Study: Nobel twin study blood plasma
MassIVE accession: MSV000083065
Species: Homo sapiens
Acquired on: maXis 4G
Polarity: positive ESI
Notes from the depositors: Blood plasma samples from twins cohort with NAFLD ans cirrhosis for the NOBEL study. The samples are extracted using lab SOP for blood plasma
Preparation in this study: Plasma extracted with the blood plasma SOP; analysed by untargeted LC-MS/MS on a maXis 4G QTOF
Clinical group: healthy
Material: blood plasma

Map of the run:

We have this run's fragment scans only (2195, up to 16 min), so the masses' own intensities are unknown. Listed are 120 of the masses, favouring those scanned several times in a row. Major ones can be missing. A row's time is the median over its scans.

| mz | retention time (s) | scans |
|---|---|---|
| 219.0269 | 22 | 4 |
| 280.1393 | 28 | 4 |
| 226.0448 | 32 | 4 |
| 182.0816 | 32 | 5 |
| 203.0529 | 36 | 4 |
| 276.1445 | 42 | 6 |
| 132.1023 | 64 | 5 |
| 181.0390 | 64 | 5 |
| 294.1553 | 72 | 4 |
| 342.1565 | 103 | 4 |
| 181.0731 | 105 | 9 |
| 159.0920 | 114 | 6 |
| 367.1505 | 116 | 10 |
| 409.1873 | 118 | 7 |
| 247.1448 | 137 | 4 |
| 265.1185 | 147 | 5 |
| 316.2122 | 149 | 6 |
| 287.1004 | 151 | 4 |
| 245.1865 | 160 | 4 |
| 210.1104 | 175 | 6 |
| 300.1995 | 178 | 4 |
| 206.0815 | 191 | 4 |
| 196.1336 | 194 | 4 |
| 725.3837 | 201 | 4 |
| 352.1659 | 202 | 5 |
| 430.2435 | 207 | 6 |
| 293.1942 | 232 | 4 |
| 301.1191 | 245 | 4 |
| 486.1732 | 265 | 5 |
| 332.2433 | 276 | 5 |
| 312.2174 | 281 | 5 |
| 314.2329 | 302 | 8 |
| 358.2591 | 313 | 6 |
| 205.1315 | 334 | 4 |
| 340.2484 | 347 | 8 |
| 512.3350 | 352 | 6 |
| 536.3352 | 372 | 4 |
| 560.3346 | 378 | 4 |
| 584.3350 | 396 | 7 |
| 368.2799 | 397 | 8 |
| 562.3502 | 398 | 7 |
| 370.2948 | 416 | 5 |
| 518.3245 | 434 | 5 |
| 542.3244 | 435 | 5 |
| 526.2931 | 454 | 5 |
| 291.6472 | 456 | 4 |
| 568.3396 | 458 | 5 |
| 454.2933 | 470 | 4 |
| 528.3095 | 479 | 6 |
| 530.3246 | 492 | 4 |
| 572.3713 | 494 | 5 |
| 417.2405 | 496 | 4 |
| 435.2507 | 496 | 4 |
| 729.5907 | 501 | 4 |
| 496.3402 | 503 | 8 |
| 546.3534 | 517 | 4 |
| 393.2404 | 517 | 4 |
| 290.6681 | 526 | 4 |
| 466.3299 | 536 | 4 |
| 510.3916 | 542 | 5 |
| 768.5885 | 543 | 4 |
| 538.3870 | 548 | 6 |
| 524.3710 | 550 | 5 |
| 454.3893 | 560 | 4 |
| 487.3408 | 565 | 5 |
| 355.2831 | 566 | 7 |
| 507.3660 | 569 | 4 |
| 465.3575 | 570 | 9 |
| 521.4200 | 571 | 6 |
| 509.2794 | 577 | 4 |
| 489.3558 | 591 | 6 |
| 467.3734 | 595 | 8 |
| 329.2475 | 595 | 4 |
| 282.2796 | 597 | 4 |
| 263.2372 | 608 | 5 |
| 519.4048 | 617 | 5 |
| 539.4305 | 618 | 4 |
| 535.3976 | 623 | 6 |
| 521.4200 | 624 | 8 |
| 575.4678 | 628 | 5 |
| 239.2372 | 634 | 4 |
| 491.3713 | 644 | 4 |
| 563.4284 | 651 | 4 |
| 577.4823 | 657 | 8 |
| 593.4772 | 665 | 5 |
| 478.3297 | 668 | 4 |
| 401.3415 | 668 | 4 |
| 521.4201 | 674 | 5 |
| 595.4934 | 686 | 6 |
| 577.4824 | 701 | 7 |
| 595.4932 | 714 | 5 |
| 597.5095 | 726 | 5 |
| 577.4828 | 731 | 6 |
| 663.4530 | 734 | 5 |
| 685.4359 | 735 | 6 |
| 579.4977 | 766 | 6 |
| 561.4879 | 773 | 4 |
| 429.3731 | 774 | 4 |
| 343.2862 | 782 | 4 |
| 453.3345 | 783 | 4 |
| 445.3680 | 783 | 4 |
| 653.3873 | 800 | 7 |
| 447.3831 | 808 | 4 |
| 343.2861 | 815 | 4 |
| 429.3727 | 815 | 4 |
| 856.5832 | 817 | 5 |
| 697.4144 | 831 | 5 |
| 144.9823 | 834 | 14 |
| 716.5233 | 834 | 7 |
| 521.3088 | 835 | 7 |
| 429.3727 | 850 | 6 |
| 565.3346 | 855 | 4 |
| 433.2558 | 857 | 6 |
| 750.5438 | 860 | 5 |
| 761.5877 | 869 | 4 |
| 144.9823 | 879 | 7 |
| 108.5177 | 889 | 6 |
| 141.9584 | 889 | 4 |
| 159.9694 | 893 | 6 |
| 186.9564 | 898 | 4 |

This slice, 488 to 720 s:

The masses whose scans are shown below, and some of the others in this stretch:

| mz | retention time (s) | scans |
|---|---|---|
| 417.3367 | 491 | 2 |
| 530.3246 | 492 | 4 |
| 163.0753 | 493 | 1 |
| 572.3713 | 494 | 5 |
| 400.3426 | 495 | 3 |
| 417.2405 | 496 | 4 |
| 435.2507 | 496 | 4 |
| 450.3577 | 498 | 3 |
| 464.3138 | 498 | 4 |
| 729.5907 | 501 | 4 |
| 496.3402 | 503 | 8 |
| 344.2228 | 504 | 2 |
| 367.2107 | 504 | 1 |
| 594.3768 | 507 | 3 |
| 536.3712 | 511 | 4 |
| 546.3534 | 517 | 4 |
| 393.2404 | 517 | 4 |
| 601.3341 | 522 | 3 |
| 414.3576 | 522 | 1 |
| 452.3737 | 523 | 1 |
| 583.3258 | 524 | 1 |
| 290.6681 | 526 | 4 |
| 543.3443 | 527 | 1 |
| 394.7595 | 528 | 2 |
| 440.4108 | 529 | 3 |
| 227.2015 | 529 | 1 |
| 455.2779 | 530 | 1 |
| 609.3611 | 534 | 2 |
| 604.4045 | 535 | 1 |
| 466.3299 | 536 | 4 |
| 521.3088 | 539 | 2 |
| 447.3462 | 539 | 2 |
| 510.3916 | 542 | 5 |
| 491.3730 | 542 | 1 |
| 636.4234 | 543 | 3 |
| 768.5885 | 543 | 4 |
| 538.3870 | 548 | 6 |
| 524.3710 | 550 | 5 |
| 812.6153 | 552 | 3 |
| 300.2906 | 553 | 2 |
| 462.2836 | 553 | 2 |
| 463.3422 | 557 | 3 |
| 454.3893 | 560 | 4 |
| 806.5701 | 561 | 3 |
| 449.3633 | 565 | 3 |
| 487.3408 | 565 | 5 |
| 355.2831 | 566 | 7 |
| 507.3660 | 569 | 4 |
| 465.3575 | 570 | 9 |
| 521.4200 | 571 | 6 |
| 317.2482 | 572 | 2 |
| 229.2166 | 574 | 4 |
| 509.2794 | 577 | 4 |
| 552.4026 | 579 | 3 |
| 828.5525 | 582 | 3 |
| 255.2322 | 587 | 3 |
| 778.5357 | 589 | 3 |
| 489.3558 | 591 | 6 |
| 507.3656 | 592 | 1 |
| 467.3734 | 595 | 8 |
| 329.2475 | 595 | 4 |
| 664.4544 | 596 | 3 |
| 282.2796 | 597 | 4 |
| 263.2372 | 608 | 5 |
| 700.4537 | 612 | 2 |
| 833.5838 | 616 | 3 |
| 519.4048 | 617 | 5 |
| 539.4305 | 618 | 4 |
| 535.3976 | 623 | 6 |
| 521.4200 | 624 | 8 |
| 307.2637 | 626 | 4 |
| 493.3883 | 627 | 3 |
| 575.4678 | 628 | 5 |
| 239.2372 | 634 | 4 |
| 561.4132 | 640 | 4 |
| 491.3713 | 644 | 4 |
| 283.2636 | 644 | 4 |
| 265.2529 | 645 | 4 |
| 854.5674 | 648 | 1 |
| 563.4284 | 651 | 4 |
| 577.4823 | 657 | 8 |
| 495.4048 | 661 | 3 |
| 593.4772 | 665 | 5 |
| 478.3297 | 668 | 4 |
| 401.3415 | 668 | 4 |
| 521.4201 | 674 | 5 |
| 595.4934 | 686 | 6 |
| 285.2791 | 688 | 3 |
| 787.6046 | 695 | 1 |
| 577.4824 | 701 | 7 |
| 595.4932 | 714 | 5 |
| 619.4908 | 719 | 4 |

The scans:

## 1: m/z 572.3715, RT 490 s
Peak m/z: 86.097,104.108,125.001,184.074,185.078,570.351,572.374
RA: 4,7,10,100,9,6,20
[M+H]+ of LPC 22:4, C30H54NO7P (rule-based lipid annotation).
Fragment ions: m/z 104.108 C5H14NO+; m/z 125.001 C2H6O4P+; m/z 184.074 C5H15NO4P+; m/z 572.374 C30H55NO7P+ (precursor)

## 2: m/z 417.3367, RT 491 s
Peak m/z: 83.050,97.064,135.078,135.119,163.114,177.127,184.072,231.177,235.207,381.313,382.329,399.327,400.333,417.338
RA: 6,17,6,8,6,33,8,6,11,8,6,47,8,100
Composition C27H45O3+; not identified further. Confidence 0.99.
Fragment ions: m/z 83.050 C5H7O+; m/z 97.064 C6H9O+; m/z 177.127 C12H17O+; m/z 399.327 C27H43O2+ (H2O lost); m/z 417.338 C27H45O3+ (precursor)
Chance of each structure for C27H44O3 [M+H]+: 5alpha,8alpha-epidioxycholest-6-en-3beta-ol, CC(C)CCCC(C)C1CCC2C1(C)CCC1C23C=CC2(CC(O)CCC12C)OO3, p=6%; 7alpha,25-dihydroxy-4-cholesten-3-one, CC(CCCC(C)(C)O)C1CCC2C3C(O)CC4=CC(=O)CCC4(C)C3CCC12C, p=5%; 7alpha,12alpha-dihydroxycholest-4-en-3-one, CC(C)CCCC(C)C1CCC2C3C(O)CC4=CC(=O)CCC4(C)C3CC(O)C12C, p=5%; 7-keto-25-hydroxycholesterol, CC(CCCC(C)(C)O)C1CCC2C3C(=O)C=C4CC(O)CCC4(C)C3CCC12C, p=3%; none of these, p=81%

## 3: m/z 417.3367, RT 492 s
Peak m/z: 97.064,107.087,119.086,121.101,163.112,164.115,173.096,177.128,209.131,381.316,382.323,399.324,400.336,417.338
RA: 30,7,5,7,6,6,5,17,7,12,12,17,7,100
Composition C27H45O3+; not identified further. Confidence 1.00.
Fragment ions: m/z 97.064 C6H9O+; m/z 107.087 C8H11+; m/z 119.086 C9H11+; m/z 121.101 C9H13+; m/z 163.112 C11H15O+; m/z 173.096 C12H13O+; m/z 177.128 C12H17O+; m/z 381.316 C27H41O+ (2 H2O lost); m/z 382.323 C27H42O+•; m/z 399.324 C27H43O2+ (H2O lost); m/z 417.338 C27H45O3+ (precursor)
Chance of each structure for C27H44O3 [M+H]+: Tacalcitol, C=C1C(=CC=C2CCCC3(C)C2CCC3C(C)CCC(O)C(C)C)CC(O)CC1O, p=25%; Secalciferol, C=C1CCC(O)CC1=CC=C1CCCC2(C)C1CCC2C(C)CCC(O)C(C)(C)O, p=17%; 7alpha,26-dihydroxycholest-4-en-3-one, CC(CO)CCCC(C)C1CCC2C3C(O)CC4=CC(=O)CCC4(C)C3CCC12C, p=9%; 7alpha,25-dihydroxy-4-cholesten-3-one, CC(CCCC(C)(C)O)C1CCC2C3C(O)CC4=CC(=O)CCC4(C)C3CCC12C, p=9%; 7alpha,12alpha-dihydroxycholest-4-en-3-one, CC(C)CCCC(C)C1CCC2C3C(O)CC4=CC(=O)CCC4(C)C3CC(O)C12C, p=6%; none of these, p=34%

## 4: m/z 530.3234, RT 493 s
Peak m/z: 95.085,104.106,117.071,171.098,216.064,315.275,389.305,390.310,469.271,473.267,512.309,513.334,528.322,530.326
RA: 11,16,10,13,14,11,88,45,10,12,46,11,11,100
Composition C27H49NO7P+; not identified further. Confidence 0.98. Class: Glycerophospholipids.
Fragment ions: m/z 95.085 C7H11+; m/z 104.106 C5H14NO+; m/z 117.071 C9H9+; m/z 216.064 C5H15NO6P+; m/z 389.305 C25H41O3+; m/z 469.271 C25H42O6P+ (C2H7NO lost); m/z 473.267 C24H42O7P+ (C3H7N lost)

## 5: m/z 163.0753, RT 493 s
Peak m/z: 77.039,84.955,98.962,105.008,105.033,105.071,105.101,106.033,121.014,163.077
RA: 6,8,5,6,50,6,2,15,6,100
Composition C10H11O2+; not identified further. May be an in-source fragment. Confidence 0.99.
Fragment ions: m/z 77.039 C6H5+ (C4H6O2 lost); m/z 105.033 C7H5O+ (C3H6O lost); m/z 163.077 C10H11O2+ (precursor)

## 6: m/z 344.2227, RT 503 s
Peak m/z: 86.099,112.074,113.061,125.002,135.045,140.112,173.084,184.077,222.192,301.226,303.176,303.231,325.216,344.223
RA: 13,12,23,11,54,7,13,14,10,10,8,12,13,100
Ion C21H30NO3+, likely [M+H]+ of C21H29NO3; structure open.

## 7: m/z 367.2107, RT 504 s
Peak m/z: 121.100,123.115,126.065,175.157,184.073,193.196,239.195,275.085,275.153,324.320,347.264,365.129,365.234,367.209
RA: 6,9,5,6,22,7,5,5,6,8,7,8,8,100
No confident match or formula.

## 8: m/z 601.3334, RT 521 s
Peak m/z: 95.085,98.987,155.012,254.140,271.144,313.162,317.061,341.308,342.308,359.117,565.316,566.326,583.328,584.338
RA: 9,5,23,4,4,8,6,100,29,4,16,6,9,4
Composition C27H54O12P+; not identified further. A better scan would help confirm this.

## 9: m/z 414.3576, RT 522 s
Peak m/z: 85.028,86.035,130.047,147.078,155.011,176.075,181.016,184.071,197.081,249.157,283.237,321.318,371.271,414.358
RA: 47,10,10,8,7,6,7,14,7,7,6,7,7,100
Ion formula probably C24H48NO4+.

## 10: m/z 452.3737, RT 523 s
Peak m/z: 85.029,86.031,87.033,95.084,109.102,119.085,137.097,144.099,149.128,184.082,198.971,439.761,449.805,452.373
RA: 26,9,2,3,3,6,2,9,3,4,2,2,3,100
Ion formula probably C27H50NO4+. Confidence 0.80.
Fragment ions: m/z 85.029 C4H5O2+; m/z 109.102 C8H13+; m/z 119.085 C9H11+; m/z 452.373 C27H50NO4+ (precursor)

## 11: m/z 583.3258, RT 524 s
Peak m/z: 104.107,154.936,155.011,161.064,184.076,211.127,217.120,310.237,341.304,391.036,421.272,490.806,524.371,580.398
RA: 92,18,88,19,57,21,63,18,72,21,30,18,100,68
Neutral losses: C6H10O5 to 421.272. Low-mass fragments fit 104.107 C5H14NO+.

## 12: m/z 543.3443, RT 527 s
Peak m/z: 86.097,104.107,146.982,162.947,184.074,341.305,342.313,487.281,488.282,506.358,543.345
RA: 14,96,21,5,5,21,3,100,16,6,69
Neutral losses: C4H8 to 487.281. Low-mass fragments fit 104.107 C5H14NO+, 86.097 C5H12N+.

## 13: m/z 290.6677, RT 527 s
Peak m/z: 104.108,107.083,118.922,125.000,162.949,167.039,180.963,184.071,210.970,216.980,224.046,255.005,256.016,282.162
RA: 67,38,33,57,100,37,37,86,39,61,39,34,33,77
No annotation.

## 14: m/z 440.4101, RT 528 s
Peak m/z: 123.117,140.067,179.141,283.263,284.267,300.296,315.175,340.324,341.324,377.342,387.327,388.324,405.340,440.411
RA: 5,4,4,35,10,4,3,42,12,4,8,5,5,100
Ion formula probably C27H54NO3+.

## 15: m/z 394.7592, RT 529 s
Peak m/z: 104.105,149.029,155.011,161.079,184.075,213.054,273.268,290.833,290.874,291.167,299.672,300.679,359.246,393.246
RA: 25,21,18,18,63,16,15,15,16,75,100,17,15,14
Unknown.

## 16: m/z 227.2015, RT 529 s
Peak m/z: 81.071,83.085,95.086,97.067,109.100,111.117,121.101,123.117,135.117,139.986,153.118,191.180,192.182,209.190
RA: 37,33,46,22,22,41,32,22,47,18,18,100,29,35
Composition C14H27O2+; not identified further. Confidence 0.99.
Fragment ions: m/z 83.085 C6H11+; m/z 95.086 C7H11+; m/z 109.100 C8H13+; m/z 111.117 C8H15+; m/z 121.101 C9H13+; m/z 123.117 C9H15+; m/z 191.180 C14H23+ (2 H2O lost); m/z 209.190 C14H25O+ (H2O lost)

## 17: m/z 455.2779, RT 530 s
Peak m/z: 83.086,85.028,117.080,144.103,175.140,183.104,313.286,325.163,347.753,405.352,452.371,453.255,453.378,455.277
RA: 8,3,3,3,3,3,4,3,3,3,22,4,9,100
Low-mass fragments fit 83.086 C6H11+.

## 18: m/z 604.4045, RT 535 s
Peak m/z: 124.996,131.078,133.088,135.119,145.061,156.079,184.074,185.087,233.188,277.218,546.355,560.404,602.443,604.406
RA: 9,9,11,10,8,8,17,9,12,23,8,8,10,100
Low-mass fragments fit 145.061 C5H9N2O3+.

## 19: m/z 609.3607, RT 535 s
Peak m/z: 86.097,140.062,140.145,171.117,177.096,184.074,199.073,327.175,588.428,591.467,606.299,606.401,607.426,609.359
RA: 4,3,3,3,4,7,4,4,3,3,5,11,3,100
Low-mass fragments fit 171.117 C13H15+, 86.097 C5H12N+.

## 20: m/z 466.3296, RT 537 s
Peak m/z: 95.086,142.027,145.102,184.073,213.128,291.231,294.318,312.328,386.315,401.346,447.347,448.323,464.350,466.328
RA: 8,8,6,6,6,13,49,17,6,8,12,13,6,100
Ion formula probably C23H49NO6P+.

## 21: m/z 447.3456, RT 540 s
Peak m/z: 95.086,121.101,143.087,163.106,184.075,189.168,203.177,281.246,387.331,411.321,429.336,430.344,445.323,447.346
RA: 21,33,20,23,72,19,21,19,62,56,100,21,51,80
Neutral losses: H2O to 429.336. Low-mass fragments fit 121.101 C9H13+, 95.086 C7H11+.

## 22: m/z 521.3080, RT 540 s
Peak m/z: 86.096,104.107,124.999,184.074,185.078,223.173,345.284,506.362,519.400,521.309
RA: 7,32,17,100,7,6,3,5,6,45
Low-mass fragments fit 104.107 C5H14NO+, 86.096 C5H12N+.

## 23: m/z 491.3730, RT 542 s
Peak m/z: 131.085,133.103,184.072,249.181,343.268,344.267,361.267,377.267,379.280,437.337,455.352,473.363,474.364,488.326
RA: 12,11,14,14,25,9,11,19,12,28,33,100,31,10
Composition C30H51O5+; not identified further. A better scan would help confirm this. Confidence 0.96.
Fragment ions: m/z 131.085 C10H11+; m/z 377.267 C23H37O4+; m/z 455.352 C30H47O3+ (2 H2O lost); m/z 473.363 C30H49O4+ (H2O lost)

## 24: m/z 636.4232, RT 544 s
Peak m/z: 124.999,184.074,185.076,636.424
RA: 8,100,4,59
Ion C32H63NO9P+, likely [M+H]+ of C32H62NO9P; structure open. Confidence 0.85.
Fragment ions: m/z 124.999 C2H6O4P+; m/z 184.074 C5H15NO4P+; m/z 636.424 C32H63NO9P+ (precursor)

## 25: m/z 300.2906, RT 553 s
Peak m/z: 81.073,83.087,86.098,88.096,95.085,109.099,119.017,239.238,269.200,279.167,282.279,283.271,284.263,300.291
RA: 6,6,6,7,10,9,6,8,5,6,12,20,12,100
Composition C18H38NO2+; not identified further.

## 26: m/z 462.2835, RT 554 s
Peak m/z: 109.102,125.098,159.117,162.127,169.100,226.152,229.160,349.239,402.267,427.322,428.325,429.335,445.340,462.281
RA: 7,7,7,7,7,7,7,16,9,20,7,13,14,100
Low-mass fragments fit 169.100 C13H13+, 159.117 C12H15+.

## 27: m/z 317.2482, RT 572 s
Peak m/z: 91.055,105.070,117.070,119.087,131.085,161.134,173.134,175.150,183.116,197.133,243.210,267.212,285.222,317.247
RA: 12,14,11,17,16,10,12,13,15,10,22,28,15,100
Composition C21H33O2+; not identified further. Confidence 1.00.
Fragment ions: m/z 91.055 C7H7+; m/z 105.070 C8H9+; m/z 117.070 C9H9+; m/z 131.085 C10H11+; m/z 243.210 C18H27+ (C3H6O2 lost); m/z 267.212 C20H27+; m/z 285.222 C20H29O+ (CH4O lost); m/z 317.247 C21H33O2+ (precursor)

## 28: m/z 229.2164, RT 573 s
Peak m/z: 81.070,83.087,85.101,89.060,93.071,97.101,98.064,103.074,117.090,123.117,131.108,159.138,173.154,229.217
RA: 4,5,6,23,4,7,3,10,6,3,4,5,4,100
Composition C14H29O2+; not identified further. Confidence 1.00.
Fragment ions: m/z 81.070 C6H9+; m/z 85.101 C6H13+; m/z 93.071 C7H9+; m/z 97.101 C7H13+; m/z 117.090 C6H13O2+; m/z 123.117 C9H15+; m/z 159.138 C9H19O2+ (C5H10 lost); m/z 173.154 C10H21O2+ (C4H8 lost); m/z 229.217 C14H29O2+ (precursor)
Chance of each structure for C14H28O2 [M+H]+: Ethyl dodecanoate, CCCCCCCCCCCC(=O)OCC, p=10%; Methyl tridecanoate, CCCCCCCCCCCCC(=O)OC, p=5%; none of these, p=85%

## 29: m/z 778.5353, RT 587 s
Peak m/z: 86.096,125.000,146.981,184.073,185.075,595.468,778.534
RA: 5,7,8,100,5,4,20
Ion C44H77NO8P+, likely [M+H]+ of C44H76NO8P; structure open. Confidence 0.96.
Fragment ions: m/z 86.096 C5H12N+; m/z 125.000 C2H6O4P+; m/z 184.073 C5H15NO4P+; m/z 595.468 C32H68O7P+; m/z 778.534 C44H77NO8P+ (precursor)

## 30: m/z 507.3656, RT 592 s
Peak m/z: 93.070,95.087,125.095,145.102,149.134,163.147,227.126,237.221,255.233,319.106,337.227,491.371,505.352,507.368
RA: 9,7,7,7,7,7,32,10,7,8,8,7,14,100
Ion formula probably C28H52NaO6+.

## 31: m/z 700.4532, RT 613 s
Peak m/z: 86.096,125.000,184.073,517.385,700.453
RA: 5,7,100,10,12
Composition C35H68NNaO9P+; not identified further. Another ion of the same compound would help confirm this. Confidence 0.93.
Fragment ions: m/z 86.096 C5H12N+; m/z 517.385 C30H54NaO5+; m/z 700.453 C35H68NNaO9P+ (precursor)

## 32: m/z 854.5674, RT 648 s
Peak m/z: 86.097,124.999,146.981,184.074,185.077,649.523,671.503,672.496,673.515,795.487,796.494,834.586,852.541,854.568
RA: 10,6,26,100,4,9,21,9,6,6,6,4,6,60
Composition C48H82NNaO8P+; not identified further. Confidence 0.97.
Fragment ions: m/z 86.097 C5H12N+; m/z 146.981 C2H5NaO4P+; m/z 854.568 C48H82NNaO8P+ (precursor)

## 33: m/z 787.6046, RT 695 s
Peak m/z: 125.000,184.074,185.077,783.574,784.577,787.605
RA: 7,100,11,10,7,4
Composition C44H85NO8P+; not identified further. Confidence 0.97. Class: Glycerophospholipids. The selected precursor is its M+1 isotope peak.

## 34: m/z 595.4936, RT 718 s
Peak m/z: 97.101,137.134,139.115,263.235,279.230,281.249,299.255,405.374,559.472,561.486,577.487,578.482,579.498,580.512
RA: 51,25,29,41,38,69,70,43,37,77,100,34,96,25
Ion formula probably C36H67O6+. A better scan would help confirm this.

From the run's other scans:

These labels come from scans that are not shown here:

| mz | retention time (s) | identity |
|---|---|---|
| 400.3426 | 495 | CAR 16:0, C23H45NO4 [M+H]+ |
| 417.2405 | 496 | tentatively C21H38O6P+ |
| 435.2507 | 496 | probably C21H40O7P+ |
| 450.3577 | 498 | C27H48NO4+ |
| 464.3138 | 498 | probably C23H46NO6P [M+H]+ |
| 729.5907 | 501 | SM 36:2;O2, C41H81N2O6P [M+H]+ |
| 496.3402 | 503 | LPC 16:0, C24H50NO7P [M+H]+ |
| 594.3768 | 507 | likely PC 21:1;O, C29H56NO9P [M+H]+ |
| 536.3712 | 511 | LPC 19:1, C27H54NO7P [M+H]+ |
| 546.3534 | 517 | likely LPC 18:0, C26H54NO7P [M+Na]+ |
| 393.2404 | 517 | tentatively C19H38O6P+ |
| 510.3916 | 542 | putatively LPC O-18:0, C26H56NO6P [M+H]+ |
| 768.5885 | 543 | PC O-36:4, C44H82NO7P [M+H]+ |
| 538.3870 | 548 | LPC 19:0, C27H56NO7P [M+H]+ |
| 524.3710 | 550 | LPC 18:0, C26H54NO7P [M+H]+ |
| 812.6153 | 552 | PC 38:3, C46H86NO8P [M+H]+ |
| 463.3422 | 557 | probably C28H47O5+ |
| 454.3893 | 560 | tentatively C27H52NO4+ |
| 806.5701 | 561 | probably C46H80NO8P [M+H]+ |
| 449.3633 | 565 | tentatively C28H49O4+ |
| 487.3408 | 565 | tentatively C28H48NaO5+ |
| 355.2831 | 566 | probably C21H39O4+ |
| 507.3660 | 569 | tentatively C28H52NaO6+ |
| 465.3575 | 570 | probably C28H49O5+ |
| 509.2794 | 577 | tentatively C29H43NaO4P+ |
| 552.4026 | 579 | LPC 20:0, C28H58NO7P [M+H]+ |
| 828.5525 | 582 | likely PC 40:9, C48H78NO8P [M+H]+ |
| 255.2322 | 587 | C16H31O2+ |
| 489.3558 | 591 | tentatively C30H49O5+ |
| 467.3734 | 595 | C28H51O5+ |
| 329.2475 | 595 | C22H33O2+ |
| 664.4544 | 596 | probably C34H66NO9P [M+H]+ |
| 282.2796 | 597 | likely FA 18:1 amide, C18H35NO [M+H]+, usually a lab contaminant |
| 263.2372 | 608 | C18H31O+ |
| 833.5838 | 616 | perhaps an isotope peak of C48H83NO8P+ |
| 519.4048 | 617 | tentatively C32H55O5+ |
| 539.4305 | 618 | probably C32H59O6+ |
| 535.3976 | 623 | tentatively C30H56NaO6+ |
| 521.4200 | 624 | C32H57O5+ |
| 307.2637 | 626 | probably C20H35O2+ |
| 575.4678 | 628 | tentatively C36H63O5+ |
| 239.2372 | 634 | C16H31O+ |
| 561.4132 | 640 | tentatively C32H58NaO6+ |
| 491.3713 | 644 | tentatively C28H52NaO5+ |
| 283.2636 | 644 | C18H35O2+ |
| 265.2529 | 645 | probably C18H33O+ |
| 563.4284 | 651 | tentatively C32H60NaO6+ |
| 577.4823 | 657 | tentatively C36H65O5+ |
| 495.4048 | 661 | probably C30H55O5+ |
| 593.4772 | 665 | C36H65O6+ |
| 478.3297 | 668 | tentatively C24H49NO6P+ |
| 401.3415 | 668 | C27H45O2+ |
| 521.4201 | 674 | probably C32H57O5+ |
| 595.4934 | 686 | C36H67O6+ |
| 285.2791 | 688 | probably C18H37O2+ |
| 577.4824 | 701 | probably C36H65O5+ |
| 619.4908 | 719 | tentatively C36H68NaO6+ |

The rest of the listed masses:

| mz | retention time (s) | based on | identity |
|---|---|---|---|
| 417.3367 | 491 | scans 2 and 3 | C27H45O3+ |
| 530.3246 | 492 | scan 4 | C27H49NO7P+ |
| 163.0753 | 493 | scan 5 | C10H11O2+ |
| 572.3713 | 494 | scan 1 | LPC 22:4, C30H54NO7P [M+H]+ |
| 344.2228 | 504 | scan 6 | probably C21H29NO3 [M+H]+ |
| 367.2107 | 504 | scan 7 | not assigned |
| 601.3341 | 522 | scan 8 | probably C27H54O12P+ |
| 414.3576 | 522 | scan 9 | tentatively C24H48NO4+ |
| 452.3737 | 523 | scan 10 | tentatively C27H50NO4+ |
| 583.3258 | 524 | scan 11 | not assigned |
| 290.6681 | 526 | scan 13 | not assigned |
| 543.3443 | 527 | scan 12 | not assigned |
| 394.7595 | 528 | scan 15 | not assigned |
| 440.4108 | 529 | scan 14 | tentatively C27H54NO3+ |
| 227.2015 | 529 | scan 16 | C14H27O2+ |
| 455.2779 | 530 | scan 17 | not assigned |
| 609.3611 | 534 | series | likely an ethoxylated polymer, one of a series with steps of C2H4O |
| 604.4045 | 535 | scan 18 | not assigned |
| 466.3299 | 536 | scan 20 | tentatively C23H49NO6P+ |
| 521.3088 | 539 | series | likely an ethoxylated polymer, one of a series with steps of C2H4O |
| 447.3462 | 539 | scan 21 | not assigned |
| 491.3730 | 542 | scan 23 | probably C30H51O5+ |
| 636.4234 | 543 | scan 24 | probably C32H62NO9P [M+H]+ |
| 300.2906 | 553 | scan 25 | probably C18H38NO2+ |
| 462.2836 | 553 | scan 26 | not assigned |
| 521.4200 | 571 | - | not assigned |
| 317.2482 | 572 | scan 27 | C21H33O2+ |
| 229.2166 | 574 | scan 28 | C14H29O2+ |
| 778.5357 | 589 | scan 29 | probably C44H76NO8P [M+H]+ |
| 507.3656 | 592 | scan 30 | tentatively C28H52NaO6+ |
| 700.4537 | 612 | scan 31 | probably C35H68NNaO9P+ |
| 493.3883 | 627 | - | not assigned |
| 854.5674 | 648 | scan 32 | C48H82NNaO8P+ |
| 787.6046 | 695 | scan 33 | perhaps an isotope peak of C44H85NO8P+ |
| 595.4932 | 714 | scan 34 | tentatively C36H67O6+ |